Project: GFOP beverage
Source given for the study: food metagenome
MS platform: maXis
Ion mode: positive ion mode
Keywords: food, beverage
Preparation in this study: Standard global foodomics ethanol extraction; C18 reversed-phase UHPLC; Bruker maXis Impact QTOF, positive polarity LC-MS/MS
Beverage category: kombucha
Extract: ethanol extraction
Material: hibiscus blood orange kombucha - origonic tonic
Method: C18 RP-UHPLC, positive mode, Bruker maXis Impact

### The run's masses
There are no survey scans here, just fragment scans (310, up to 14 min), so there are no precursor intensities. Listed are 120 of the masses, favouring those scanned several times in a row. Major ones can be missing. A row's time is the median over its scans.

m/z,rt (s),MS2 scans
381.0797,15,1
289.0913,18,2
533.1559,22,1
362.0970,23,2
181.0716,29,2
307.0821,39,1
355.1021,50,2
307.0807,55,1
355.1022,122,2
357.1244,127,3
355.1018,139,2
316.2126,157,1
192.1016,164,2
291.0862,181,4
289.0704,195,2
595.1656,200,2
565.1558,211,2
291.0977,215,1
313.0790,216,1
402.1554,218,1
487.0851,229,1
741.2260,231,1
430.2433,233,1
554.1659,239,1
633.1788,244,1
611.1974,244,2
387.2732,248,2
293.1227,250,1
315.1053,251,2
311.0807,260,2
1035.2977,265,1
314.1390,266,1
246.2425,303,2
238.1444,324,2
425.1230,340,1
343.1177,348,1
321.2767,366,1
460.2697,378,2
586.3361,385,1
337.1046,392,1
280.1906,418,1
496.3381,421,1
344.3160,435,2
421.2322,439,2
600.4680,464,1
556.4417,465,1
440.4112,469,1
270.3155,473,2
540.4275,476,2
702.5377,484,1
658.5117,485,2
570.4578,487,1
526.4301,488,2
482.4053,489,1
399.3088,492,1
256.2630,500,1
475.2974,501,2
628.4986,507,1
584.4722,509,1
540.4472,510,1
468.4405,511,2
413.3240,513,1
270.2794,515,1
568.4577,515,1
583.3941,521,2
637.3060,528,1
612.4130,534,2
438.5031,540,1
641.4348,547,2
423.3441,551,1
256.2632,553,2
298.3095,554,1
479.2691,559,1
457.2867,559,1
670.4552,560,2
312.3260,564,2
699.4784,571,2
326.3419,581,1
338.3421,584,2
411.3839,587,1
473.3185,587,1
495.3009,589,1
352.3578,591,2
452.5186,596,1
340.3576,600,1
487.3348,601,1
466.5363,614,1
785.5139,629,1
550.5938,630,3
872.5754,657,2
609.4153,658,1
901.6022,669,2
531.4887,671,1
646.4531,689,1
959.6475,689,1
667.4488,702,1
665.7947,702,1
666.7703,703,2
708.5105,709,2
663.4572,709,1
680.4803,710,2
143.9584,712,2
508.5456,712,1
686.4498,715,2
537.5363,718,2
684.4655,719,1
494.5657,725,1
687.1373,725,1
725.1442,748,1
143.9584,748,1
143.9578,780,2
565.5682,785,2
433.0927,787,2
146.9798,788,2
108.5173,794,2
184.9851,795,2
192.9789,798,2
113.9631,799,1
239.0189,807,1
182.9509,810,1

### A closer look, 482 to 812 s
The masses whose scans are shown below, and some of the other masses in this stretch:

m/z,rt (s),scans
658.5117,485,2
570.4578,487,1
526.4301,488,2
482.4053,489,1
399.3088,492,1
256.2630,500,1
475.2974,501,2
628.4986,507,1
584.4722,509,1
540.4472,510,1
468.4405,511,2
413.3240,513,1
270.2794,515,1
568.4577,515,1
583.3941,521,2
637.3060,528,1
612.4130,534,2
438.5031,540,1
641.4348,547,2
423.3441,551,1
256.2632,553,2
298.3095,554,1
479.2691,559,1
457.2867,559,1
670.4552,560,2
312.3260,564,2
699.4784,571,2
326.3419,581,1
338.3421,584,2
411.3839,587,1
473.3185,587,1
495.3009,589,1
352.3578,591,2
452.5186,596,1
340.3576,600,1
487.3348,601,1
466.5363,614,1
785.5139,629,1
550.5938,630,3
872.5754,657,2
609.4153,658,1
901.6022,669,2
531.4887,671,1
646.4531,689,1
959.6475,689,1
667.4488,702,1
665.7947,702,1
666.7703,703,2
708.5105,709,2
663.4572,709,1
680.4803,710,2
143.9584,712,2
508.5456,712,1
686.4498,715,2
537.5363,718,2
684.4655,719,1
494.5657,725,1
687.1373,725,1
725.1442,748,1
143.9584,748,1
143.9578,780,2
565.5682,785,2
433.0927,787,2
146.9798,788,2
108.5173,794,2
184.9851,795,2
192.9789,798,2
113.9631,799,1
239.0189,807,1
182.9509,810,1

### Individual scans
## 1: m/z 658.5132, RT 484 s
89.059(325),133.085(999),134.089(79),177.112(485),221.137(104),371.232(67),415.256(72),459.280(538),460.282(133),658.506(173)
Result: C33H72NO11+; most likely C33H68O11 as [M+NH4]+. No structure assigned. (p = 0.92). Likely class: Organooxygen compounds.
Structure candidates for C33H68O11 [M+NH4]+, most likely first:
- CCCCCCCCCCCC(C)OCCOCCOCCOCCOCCOCCOCCOCCOCCOCCO 0.13
- C13-Alcohol-10-ethoxylate, CCCCCCCCCCCCCOCCOCCOCCOCCOCCOCCOCCOCCOCCOCCO 0.11
- other 0.76
Assigned peaks:
- 89.059 C4H9O2+
- 133.085 C6H13O3+
- 177.112 C8H17O4+
- 221.137 C10H21O5+
- 415.256 C18H39O10+
- 459.280 C20H43O11+
- 658.506 C33H72NO11+ (precursor)

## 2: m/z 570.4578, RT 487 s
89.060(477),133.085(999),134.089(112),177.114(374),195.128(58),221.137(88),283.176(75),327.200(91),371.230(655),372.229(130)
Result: The ion is C29H64NO9+. (p = 0.97). Likely class: Organooxygen compounds.
Assigned peaks:
- 89.060 C4H9O2+
- 133.085 C6H13O3+
- 177.114 C11H15NO+•
- 221.137 C10H21O5+
- 283.176 C12H27O7+
- 327.200 C14H31O8+

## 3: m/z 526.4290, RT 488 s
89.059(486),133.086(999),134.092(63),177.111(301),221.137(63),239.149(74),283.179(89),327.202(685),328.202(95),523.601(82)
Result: C27H60NO8+; most likely C27H56O8 as [M+NH4]+. No structure assigned. (p = 0.97).
Structure candidates for C27H56O8 [M+NH4]+, most likely first:
- CCCCCCCCCCCCCOCCOCCOCCOCCOCCOCCOCCO 0.19
- CCCCCCCCCCCC(C)OCCOCCOCCOCCOCCOCCOCCO (in silico) 0.10
- other 0.71
Assigned peaks:
- 239.149 C10H23O6+
- 327.202 C14H31O8+

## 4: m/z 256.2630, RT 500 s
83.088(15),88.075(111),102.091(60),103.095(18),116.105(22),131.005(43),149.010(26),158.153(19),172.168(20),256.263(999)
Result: C16H34NO+; most likely C16H33NO as [M+H]+. No structure assigned. (p = 0.95). Likely class: Fatty Acyls.
Assigned peaks:
- 88.075 C4H10NO+
- 102.091 C5H12NO+
- 158.153 C9H20NO+ loss of C7H14
- 256.263 C16H34NO+ (precursor)

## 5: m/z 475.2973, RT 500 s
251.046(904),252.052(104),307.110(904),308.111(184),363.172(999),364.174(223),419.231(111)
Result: C28H44O4P+; most likely C28H43O4P as [M+H]+. No structure assigned. (p = 0.90). Likely class: Organic phosphoric acids and derivatives.
Assigned peaks:
- 251.046 C12H12O4P+
- 307.110 C16H20O4P+
- 363.172 C20H28O4P+
- 419.231 C24H36O4P+ loss of C4H8

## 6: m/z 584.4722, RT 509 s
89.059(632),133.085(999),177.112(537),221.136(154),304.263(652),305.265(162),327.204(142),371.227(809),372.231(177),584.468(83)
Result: The ion is C30H66NO9+. (p = 0.97). Likely class: Organooxygen compounds.
Assigned peaks:
- 89.059 C4H9O2+
- 133.085 C6H13O3+
- 177.112 C8H17O4+
- 304.263 C20H34NO+
- 371.227 C16H35O9+
- 584.468 C30H66NO9+ (precursor)

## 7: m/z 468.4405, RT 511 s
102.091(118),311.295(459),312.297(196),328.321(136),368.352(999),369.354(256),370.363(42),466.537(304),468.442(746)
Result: Tentatively CCCCCCCCCCCCCCCCCC(=O)OCCN1C(C)(C)CC(O)CC1(C)C or a related isomer (C29H57NO3, [M+H]+). (p = 0.61). Likely class: Fatty Acyls.
Assigned peaks:
- 102.091 C5H12NO+
- 311.295 C20H39O2+
- 328.321 C20H42NO2+
- 368.352 C23H46NO2+
- 468.442 C29H58NO3+ (precursor)

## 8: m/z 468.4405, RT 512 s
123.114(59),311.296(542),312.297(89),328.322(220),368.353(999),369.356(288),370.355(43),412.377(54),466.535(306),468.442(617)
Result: Tentatively CCCCCCCCCCCCCCCCCC(=O)OCCN1C(C)(C)CC(O)CC1(C)C or a related isomer (C29H57NO3, [M+H]+). (p = 0.61). Likely class: Fatty Acyls.
Assigned peaks:
- 311.296 C20H39O2+
- 328.322 C20H42NO2+
- 368.353 C23H46NO2+
- 412.377 C25H50NO3+ loss of C4H8
- 468.442 C29H58NO3+ (precursor)

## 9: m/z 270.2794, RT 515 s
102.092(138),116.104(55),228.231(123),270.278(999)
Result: C17H36NO+; most likely C17H35NO as [M+H]+. No structure assigned. (p = 0.83).
Structure candidates for C17H35NO [M+H]+, most likely first:
- Capsi-amide, CC(=O)NCCCCCCCCCCCCC(C)C 0.23
- N-(propan-2-yl)tetradecanamide, CCCCCCCCCCCCCC(=O)NC(C)C 0.20
- N-propyltetradecanamide, CCCCCCCCCCCCCC(=O)NCCC 0.13
- 12-methyl-N-propan-2-yltridecanamide, CC(C)CCCCCCCCCCC(=O)NC(C)C 0.08
- N-dodecylpentanamide, CCCCCCCCCCCCNC(=O)CCCC 0.03
- other 0.33
Assigned peaks:
- 102.092 C5H12NO+
- 228.231 C14H30NO+ loss of C3H6
- 270.278 C17H36NO+ (precursor)

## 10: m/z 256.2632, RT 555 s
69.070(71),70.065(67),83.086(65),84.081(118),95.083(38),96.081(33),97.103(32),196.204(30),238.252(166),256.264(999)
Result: The ion is C16H34NO+. (p = 1.00).
Assigned peaks:
- 69.070 C5H9+
- 70.065 C4H8N+
- 83.086 C6H11+
- 84.081 C5H10N+
- 96.081 C6H10N+
- 238.252 C16H32N+ loss of H2O
- 256.264 C16H34NO+ (precursor)

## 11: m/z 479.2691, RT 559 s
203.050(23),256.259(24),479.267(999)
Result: Ion formula probably C28H41NaO3P+. This ion alone may not settle the call.

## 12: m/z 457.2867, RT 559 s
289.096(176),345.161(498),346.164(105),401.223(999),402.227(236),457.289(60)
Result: Ion formula probably C28H42O3P+. (p = 0.71).
Structure candidates for C28H41O3P [M+H]+, most likely first:
- CC(C)(C)c1cc(C(C)(C)C)c2op(O)oc3c(C(C)(C)C)cc(C(C)(C)C)cc3c2c1 0.27
- other 0.73
Assigned peaks:
- 345.161 C20H26O3P+
- 401.223 C24H34O3P+ loss of C4H8
- 457.289 C28H42O3P+ (precursor)

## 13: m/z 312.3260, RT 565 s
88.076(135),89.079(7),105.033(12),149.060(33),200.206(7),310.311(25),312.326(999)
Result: C20H42NO+; most likely C20H41NO as [M+H]+. No structure assigned. (p = 0.92).
Structure candidates for C20H41NO [M+H]+, most likely first:
- N-hexadecylbutanamide, CCCCCCCCCCCCCCCCNC(=O)CCC 0.06
- 4-hexadecylmorpholine, CCCCCCCCCCCCCCCCN1CCOCC1 0.04
- N-hexadecyl-2-methylpropanamide, CCCCCCCCCCCCCCCCNC(=O)C(C)C 0.04
- other 0.86
Assigned peaks:
- 88.076 C4H10NO+
- 312.326 C20H42NO+ (precursor)

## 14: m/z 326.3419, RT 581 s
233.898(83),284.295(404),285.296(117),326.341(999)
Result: The ion is C21H44NO+. (p = 0.98).
Structure candidates for C21H43NO [M+H]+, most likely first:
- N-propan-2-yloctadecanamide, CCCCCCCCCCCCCCCCCC(=O)NC(C)C 0.22
- 16-methyl-N-propan-2-ylheptadecanamide, CC(C)CCCCCCCCCCCCCCC(=O)NC(C)C 0.08
- other 0.70
Assigned peaks:
- 284.295 C18H38NO+ loss of C3H6
- 326.341 C21H44NO+ (precursor)

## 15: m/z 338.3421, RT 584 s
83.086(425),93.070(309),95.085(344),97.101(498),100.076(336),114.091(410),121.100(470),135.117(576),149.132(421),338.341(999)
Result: C22H44NO+; most likely C22H43NO as [M+H]+. No structure assigned. (p = 0.97). Likely class: Fatty Acyls.
Assigned peaks:
- 83.086 C6H11+
- 93.070 C7H9+
- 95.085 C7H11+
- 97.101 C7H13+
- 100.076 C5H10NO+
- 114.091 C6H12NO+
- 121.100 C9H13+
- 135.117 C10H15+
- 149.132 C11H17+
- 338.341 C22H44NO+ (precursor)

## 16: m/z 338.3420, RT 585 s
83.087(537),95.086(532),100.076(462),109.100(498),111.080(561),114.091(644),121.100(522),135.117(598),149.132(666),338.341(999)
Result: C22H44NO+; most likely C22H43NO as [M+H]+. No structure assigned. (p = 0.94). Likely class: Fatty Acyls.
Assigned peaks:
- 83.087 C6H11+
- 95.086 C7H11+
- 100.076 C5H10NO+
- 109.100 C8H13+
- 111.080 C7H11O+
- 114.091 C6H12NO+
- 121.100 C9H13+
- 135.117 C10H15+
- 149.132 C11H17+
- 338.341 C22H44NO+ (precursor)

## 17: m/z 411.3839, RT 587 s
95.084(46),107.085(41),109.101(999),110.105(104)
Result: Ranked ion formulas (unconfirmed): C26H51O3+, score 0.77. Assuming C26H51O3+: assigned ions: 109.101 C8H13+, 107.085 C8H11+.

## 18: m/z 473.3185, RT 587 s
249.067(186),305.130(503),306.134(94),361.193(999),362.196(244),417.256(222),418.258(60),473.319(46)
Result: C29H46O3P+; most likely C29H45O3P as [M+H]+. No structure assigned. (p = 0.94). Likely class: Benzene and substituted derivatives.
Structure candidates for C29H45O3P [M+H]+, most likely first:
- CC(C)(C)c1ccc(OP(C)(=O)Oc2ccc(C(C)(C)C)cc2C(C)(C)C)c(C(C)(C)C)c1 0.25
- bis(2,4-ditert-butylphenyl) methyl phosphite, COP(Oc1ccc(C(C)(C)C)cc1C(C)(C)C)Oc1ccc(C(C)(C)C)cc1C(C)(C)C 0.14
- Cc1cc(C(C)(C)C)c(OP(O)Oc2ccc(C(C)(C)C)cc2C(C)(C)C)c(C(C)(C)C)c1 0.11
- other 0.50
Assigned peaks:
- 249.067 C13H14O3P+
- 305.130 C17H22O3P+
- 361.193 C21H30O3P+
- 417.256 C25H38O3P+ loss of C4H8
- 473.319 C29H46O3P+ (precursor)

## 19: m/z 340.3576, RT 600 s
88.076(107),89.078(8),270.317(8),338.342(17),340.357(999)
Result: C22H46NO+; most likely C22H45NO as [M+H]+. No structure assigned. (p = 0.99).
Structure candidates for C22H45NO [M+H]+, most likely first:
- N-octadecylbutanamide, CCCCCCCCCCCCCCCCCCNC(=O)CCC 0.06
- 2-methyl-N-octadecylpropanamide, CCCCCCCCCCCCCCCCCCNC(=O)C(C)C 0.04
- 4-octadecylmorpholine, CCCCCCCCCCCCCCCCCCN1CCOCC1 0.03
- other 0.87
Assigned peaks:
- 88.076 C4H10NO+
- 270.317 C18H40N+ loss of C4H6O
- 340.357 C22H46NO+ (precursor)

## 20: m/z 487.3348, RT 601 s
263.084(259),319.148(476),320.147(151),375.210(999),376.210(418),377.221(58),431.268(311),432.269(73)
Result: C30H48O3P+; most likely C30H47O3P as [M+H]+. No structure assigned. (p = 0.96).
Structure candidates for C30H47O3P [M+H]+, most likely first:
- CCP(=O)(Oc1ccc(C(C)(C)C)cc1C(C)(C)C)Oc1ccc(C(C)(C)C)cc1C(C)(C)C (in silico) 0.08
- bis(2,4-ditert-butyl-6-methylphenyl) hydrogen phosphite, Cc1cc(C(C)(C)C)cc(C(C)(C)C)c1OP(O)Oc1c(C)cc(C(C)(C)C)cc1C(C)(C)C 0.06
- bis(2,4-ditert-butylphenyl) ethyl phosphite, CCOP(Oc1ccc(C(C)(C)C)cc1C(C)(C)C)Oc1ccc(C(C)(C)C)cc1C(C)(C)C 0.04
- bis(2,6-ditert-butyl-4-methylphenyl) hydrogen phosphite, Cc1cc(C(C)(C)C)c(OP(O)Oc2c(C(C)(C)C)cc(C)cc2C(C)(C)C)c(C(C)(C)C)c1 0.04
- other 0.78
Assigned peaks:
- 375.210 C22H32O3P+
- 377.221 C22H34O3P+
- 431.268 C26H40O3P+ loss of C4H8

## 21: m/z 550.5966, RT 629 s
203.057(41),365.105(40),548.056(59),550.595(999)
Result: Ion formula probably C37H76NO+. A better scan would help confirm this.

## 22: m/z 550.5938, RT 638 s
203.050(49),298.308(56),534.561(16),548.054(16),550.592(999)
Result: The ion is C37H76NO+. (p = 0.95).
Structure candidates, most likely first:
- N-octadecylnonadecanamide, CCCCCCCCCCCCCCCCCCNC(=O)CCCCCCCCCCCCCCCCCC as [M+H]+ 0.12
- CCCCCCCCCCCCCCCCCC[N+](C)(C)CC(=O)CCCCCCCCCCCCCCC as [M]+ (in silico) 0.04
- other 0.84
Assigned peaks:
- 298.308 C19H40NO+
- 534.561 C36H72NO+ loss of CH4
- 550.592 C37H76NO+ (precursor)

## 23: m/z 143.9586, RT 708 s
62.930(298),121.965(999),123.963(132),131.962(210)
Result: Likely inorganic or metal-containing ion. (p = 0.80)

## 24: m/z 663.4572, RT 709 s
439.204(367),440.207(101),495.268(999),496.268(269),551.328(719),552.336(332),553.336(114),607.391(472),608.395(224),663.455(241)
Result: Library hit: Tris(2,4-di-tert-butylphenyl)phosphate; C42H63O4P; [M+H]+; CC(C)(C)c1ccc(OP(=O)(Oc2ccc(C(C)(C)C)cc2C(C)(C)C)Oc2ccc(C(C)(C)C)cc2C(C)(C)C)c(C(C)(C)C)c1.
Assigned peaks:
- 439.204 C26H32O4P+
- 495.268 C30H40O4P+
- 551.328 C34H48O4P+
- 552.336 C34H49O4P+•
- 607.391 C38H56O4P+ loss of C4H8
- 663.455 C42H64O4P+ (precursor)

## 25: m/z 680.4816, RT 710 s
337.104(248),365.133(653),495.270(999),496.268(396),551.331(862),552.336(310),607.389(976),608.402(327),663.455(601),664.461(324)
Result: Appears at about the same time as scan 24, and the two masses fit one molecule, C42H63O4P, as [M+H]+ there and [M+NH4]+ here. That would make the ion C42H67NO4P+.
Assigned peaks:
- 551.331 C34H48O4P+
- 607.389 C38H56O4P+ loss of C4H11N
- 663.455 C42H64O4P+ loss of NH3
- 664.461 C42H65O4P+•

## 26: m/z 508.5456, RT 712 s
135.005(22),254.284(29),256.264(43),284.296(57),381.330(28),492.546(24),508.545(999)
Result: Ion formula probably C34H70NO+. (p = 0.88).
Structure candidates for C34H69NO [M+H]+, most likely first:
- N-octadecylhexadecanamide, CCCCCCCCCCCCCCCCCCNC(=O)CCCCCCCCCCCCCCC 0.38
- N-hexadecyloctadecanamide, CCCCCCCCCCCCCCCCCC(=O)NCCCCCCCCCCCCCCCC 0.18
- other 0.44
Assigned peaks:
- 254.284 C17H36N+
- 256.264 C16H34NO+
- 284.296 C18H38NO+
- 508.545 C34H70NO+ (precursor)

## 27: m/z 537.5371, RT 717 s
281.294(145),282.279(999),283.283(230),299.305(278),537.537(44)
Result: Tentatively N-[2-(hexadecanoylamino)ethyl]hexadecanamide, CCCCCCCCCCCCCCCC(=O)NCCNC(=O)CCCCCCCCCCCCCCC or a related isomer (C34H68N2O2, [M+H]+). (p = 0.68). Likely class: Fatty Acyls.
Assigned peaks:
- 281.294 C18H37N2+
- 282.279 C18H36NO+
- 299.305 C18H39N2O+
- 537.537 C34H69N2O2+ (precursor)

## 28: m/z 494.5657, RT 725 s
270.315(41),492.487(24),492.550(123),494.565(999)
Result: The ion is C34H72N+.

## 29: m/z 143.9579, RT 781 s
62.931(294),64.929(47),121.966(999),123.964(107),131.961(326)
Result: Likely inorganic or metal-containing ion. (p = 0.80)

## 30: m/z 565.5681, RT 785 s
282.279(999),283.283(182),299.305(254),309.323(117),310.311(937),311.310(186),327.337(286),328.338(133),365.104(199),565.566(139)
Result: Ion formula probably C36H73N2O2+. This spectrum alone may not be enough to confirm it. (p = 0.69).
Structure candidates for C36H72N2O2 [M+H]+, most likely first:
- N-[2-(hexadecanoylamino)ethyl]octadecanamide, CCCCCCCCCCCCCCCCCC(=O)NCCNC(=O)CCCCCCCCCCCCCCC 0.10
- CCCCCCCCCCCCCCCC(=O)NCCN(CC)C(=O)CCCCCCCCCCCCCCC (in silico) 0.04
- other 0.86
Assigned peaks:
- 282.279 C18H36NO+
- 299.305 C18H39N2O+
- 310.311 C20H40NO+
- 327.337 C20H43N2O+
- 565.566 C36H73N2O2+ (precursor)

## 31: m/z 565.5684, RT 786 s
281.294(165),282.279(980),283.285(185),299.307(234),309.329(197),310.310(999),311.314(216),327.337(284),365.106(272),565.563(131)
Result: C36H73N2O2+; most likely C36H72N2O2 as [M+H]+. No structure assigned. (p = 0.97).
Structure candidates for C36H72N2O2 [M+H]+, most likely first:
- N-[2-(hexadecanoylamino)ethyl]octadecanamide, CCCCCCCCCCCCCCCCCC(=O)NCCNC(=O)CCCCCCCCCCCCCCC 0.59
- other 0.41
Assigned peaks:
- 281.294 C18H37N2+
- 282.279 C18H36NO+
- 299.307 C18H39N2O+
- 310.310 C20H40NO+
- 327.337 C20H43N2O+
- 565.563 C36H73N2O2+ (precursor)

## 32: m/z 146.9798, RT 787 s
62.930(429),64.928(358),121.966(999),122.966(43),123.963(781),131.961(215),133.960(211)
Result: Likely inorganic or metal-containing ion. (p = 0.80)

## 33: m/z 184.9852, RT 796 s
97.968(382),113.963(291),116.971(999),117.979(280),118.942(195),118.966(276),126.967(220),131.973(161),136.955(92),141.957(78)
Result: Likely inorganic or metal-containing ion. (p = 0.80)

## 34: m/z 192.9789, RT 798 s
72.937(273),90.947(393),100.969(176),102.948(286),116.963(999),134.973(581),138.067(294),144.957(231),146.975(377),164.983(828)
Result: Likely inorganic or metal-containing ion. (p = 0.80)

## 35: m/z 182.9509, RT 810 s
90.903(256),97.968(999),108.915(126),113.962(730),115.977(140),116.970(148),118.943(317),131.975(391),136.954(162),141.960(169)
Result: Likely inorganic or metal-containing ion. (p = 0.80)

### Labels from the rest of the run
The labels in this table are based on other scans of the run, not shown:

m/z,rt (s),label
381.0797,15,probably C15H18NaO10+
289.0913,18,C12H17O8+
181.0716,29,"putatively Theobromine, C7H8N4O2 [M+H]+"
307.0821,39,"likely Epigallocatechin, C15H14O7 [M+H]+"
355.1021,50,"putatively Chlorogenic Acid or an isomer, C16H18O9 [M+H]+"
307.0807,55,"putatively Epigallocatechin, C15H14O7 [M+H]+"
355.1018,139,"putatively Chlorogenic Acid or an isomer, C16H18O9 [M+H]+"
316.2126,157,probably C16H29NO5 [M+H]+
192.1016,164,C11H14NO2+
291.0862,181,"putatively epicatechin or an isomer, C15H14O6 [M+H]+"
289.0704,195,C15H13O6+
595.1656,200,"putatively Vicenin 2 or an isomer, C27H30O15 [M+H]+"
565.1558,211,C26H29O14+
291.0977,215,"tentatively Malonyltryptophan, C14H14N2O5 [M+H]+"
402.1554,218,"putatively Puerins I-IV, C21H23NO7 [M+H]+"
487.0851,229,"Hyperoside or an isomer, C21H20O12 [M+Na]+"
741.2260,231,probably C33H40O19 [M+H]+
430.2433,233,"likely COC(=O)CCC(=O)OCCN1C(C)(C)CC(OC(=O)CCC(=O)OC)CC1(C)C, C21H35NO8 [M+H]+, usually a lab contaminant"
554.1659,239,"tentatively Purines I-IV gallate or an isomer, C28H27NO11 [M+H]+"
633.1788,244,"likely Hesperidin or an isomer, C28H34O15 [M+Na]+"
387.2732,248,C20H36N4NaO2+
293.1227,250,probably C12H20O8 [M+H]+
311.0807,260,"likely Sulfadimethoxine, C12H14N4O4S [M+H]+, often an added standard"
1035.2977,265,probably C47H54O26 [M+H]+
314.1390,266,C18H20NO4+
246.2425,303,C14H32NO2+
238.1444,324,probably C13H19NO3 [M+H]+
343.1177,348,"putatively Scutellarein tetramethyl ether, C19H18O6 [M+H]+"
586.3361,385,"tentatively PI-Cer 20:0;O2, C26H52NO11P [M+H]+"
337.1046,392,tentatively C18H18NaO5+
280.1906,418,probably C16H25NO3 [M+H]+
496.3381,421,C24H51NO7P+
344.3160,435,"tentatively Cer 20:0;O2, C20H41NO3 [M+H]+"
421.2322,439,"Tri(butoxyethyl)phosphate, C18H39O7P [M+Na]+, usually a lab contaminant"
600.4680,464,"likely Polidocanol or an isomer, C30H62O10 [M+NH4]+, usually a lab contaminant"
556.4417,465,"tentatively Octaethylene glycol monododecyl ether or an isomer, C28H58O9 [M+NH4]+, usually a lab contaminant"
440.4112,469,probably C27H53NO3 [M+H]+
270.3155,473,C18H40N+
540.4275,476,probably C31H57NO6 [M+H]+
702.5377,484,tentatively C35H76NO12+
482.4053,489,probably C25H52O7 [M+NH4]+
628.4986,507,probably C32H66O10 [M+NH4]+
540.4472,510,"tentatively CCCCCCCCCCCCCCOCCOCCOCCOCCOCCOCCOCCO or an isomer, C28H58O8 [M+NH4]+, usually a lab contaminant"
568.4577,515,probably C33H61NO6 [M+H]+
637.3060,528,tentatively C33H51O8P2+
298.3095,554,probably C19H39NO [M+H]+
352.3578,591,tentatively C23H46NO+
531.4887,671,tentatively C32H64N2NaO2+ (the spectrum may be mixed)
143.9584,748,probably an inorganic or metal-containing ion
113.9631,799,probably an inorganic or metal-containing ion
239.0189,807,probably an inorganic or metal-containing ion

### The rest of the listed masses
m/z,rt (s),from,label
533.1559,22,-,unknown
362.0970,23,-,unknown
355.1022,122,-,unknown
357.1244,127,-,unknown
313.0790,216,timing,probably [M+Na]+ of the molecule that gives 291.0977 (tentatively Malonyltryptophan)
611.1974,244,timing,probably [M+H]+ of the molecule that gives 633.1788 (likely Hesperidin or an isomer)
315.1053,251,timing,probably [M+Na]+ of the molecule that gives 293.1227 (C12H20O8)
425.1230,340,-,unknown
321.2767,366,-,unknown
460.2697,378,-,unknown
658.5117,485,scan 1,probably C33H68O11 [M+NH4]+
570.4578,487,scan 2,C29H64NO9+
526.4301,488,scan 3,probably C27H56O8 [M+NH4]+
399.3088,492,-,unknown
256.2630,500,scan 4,probably C16H33NO [M+H]+
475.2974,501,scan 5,probably C28H43O4P [M+H]+
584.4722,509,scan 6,C30H66NO9+
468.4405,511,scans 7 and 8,"tentatively CCCCCCCCCCCCCCCCCC(=O)OCCN1C(C)(C)CC(O)CC1(C)C or an isomer, C29H57NO3 [M+H]+, usually a lab contaminant"
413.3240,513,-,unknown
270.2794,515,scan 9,probably C17H35NO [M+H]+
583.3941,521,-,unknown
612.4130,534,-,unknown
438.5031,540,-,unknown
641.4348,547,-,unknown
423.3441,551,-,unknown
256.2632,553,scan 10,C16H34NO+
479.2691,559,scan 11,tentatively C28H41NaO3P+
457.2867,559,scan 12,tentatively C28H42O3P+
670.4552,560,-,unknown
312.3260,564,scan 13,probably C20H41NO [M+H]+
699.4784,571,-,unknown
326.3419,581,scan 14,C21H44NO+
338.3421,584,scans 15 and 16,probably C22H43NO [M+H]+
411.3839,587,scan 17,unknown
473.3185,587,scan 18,probably C29H45O3P [M+H]+
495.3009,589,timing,probably [M+Na]+ of the molecule that gives 473.3185 (C29H45O3P)
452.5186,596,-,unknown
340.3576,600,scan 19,probably C22H45NO [M+H]+
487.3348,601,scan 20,probably C30H47O3P [M+H]+
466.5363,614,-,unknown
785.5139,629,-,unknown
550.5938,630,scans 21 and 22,tentatively C37H76NO+
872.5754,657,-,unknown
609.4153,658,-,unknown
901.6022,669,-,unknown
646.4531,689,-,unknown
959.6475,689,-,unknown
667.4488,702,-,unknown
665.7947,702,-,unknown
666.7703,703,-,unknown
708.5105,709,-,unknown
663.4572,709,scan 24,"putatively Tris(2,4-di-tert-butylphenyl)phosphate, C42H63O4P [M+H]+, usually a lab contaminant"
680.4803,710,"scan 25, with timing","probably [M+NH4]+ of the molecule that gives 663.4572 (putatively Tris(2,4-di-tert-butylphenyl)phosphate), usually a lab contaminant"
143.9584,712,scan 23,probably an inorganic or metal-containing ion
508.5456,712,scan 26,tentatively C34H70NO+
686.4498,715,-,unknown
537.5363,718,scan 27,"tentatively N-[2-(hexadecanoylamino)ethyl]hexadecanamide or an isomer, C34H68N2O2 [M+H]+, usually a lab contaminant"
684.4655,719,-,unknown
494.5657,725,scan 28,probably C34H72N+
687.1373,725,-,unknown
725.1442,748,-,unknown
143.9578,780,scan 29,probably an inorganic or metal-containing ion
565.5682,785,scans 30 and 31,probably C36H72N2O2 [M+H]+
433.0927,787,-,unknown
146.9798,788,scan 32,probably an inorganic or metal-containing ion
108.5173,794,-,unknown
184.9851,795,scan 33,probably an inorganic or metal-containing ion
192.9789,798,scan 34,probably an inorganic or metal-containing ion
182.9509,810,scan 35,probably an inorganic or metal-containing ion

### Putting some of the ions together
- At 215 s, 2 masses probably come from one molecule, tentatively Malonyltryptophan (C14H14N2O5): 291.0977 [M+H]+ and 313.0790 [M+Na]+.
- At 244 s, 2 masses probably come from one molecule, likely Hesperidin or an isomer (C28H34O15): 633.1788 [M+Na]+ and 611.1974 [M+H]+.
- At 250 s, 2 masses probably come from one molecule, C12H20O8: 293.1227 [M+H]+ and 315.1053 [M+Na]+.
- At 587 s, 2 masses probably come from one molecule, C29H45O3P: 473.3185 [M+H]+ and 495.3009 [M+Na]+.
- At 709 s, 2 masses probably come from one molecule, putatively Tris(2,4-di-tert-butylphenyl)phosphate (C42H63O4P), usually a lab contaminant: 663.4572 [M+H]+ and 680.4803 [M+NH4]+.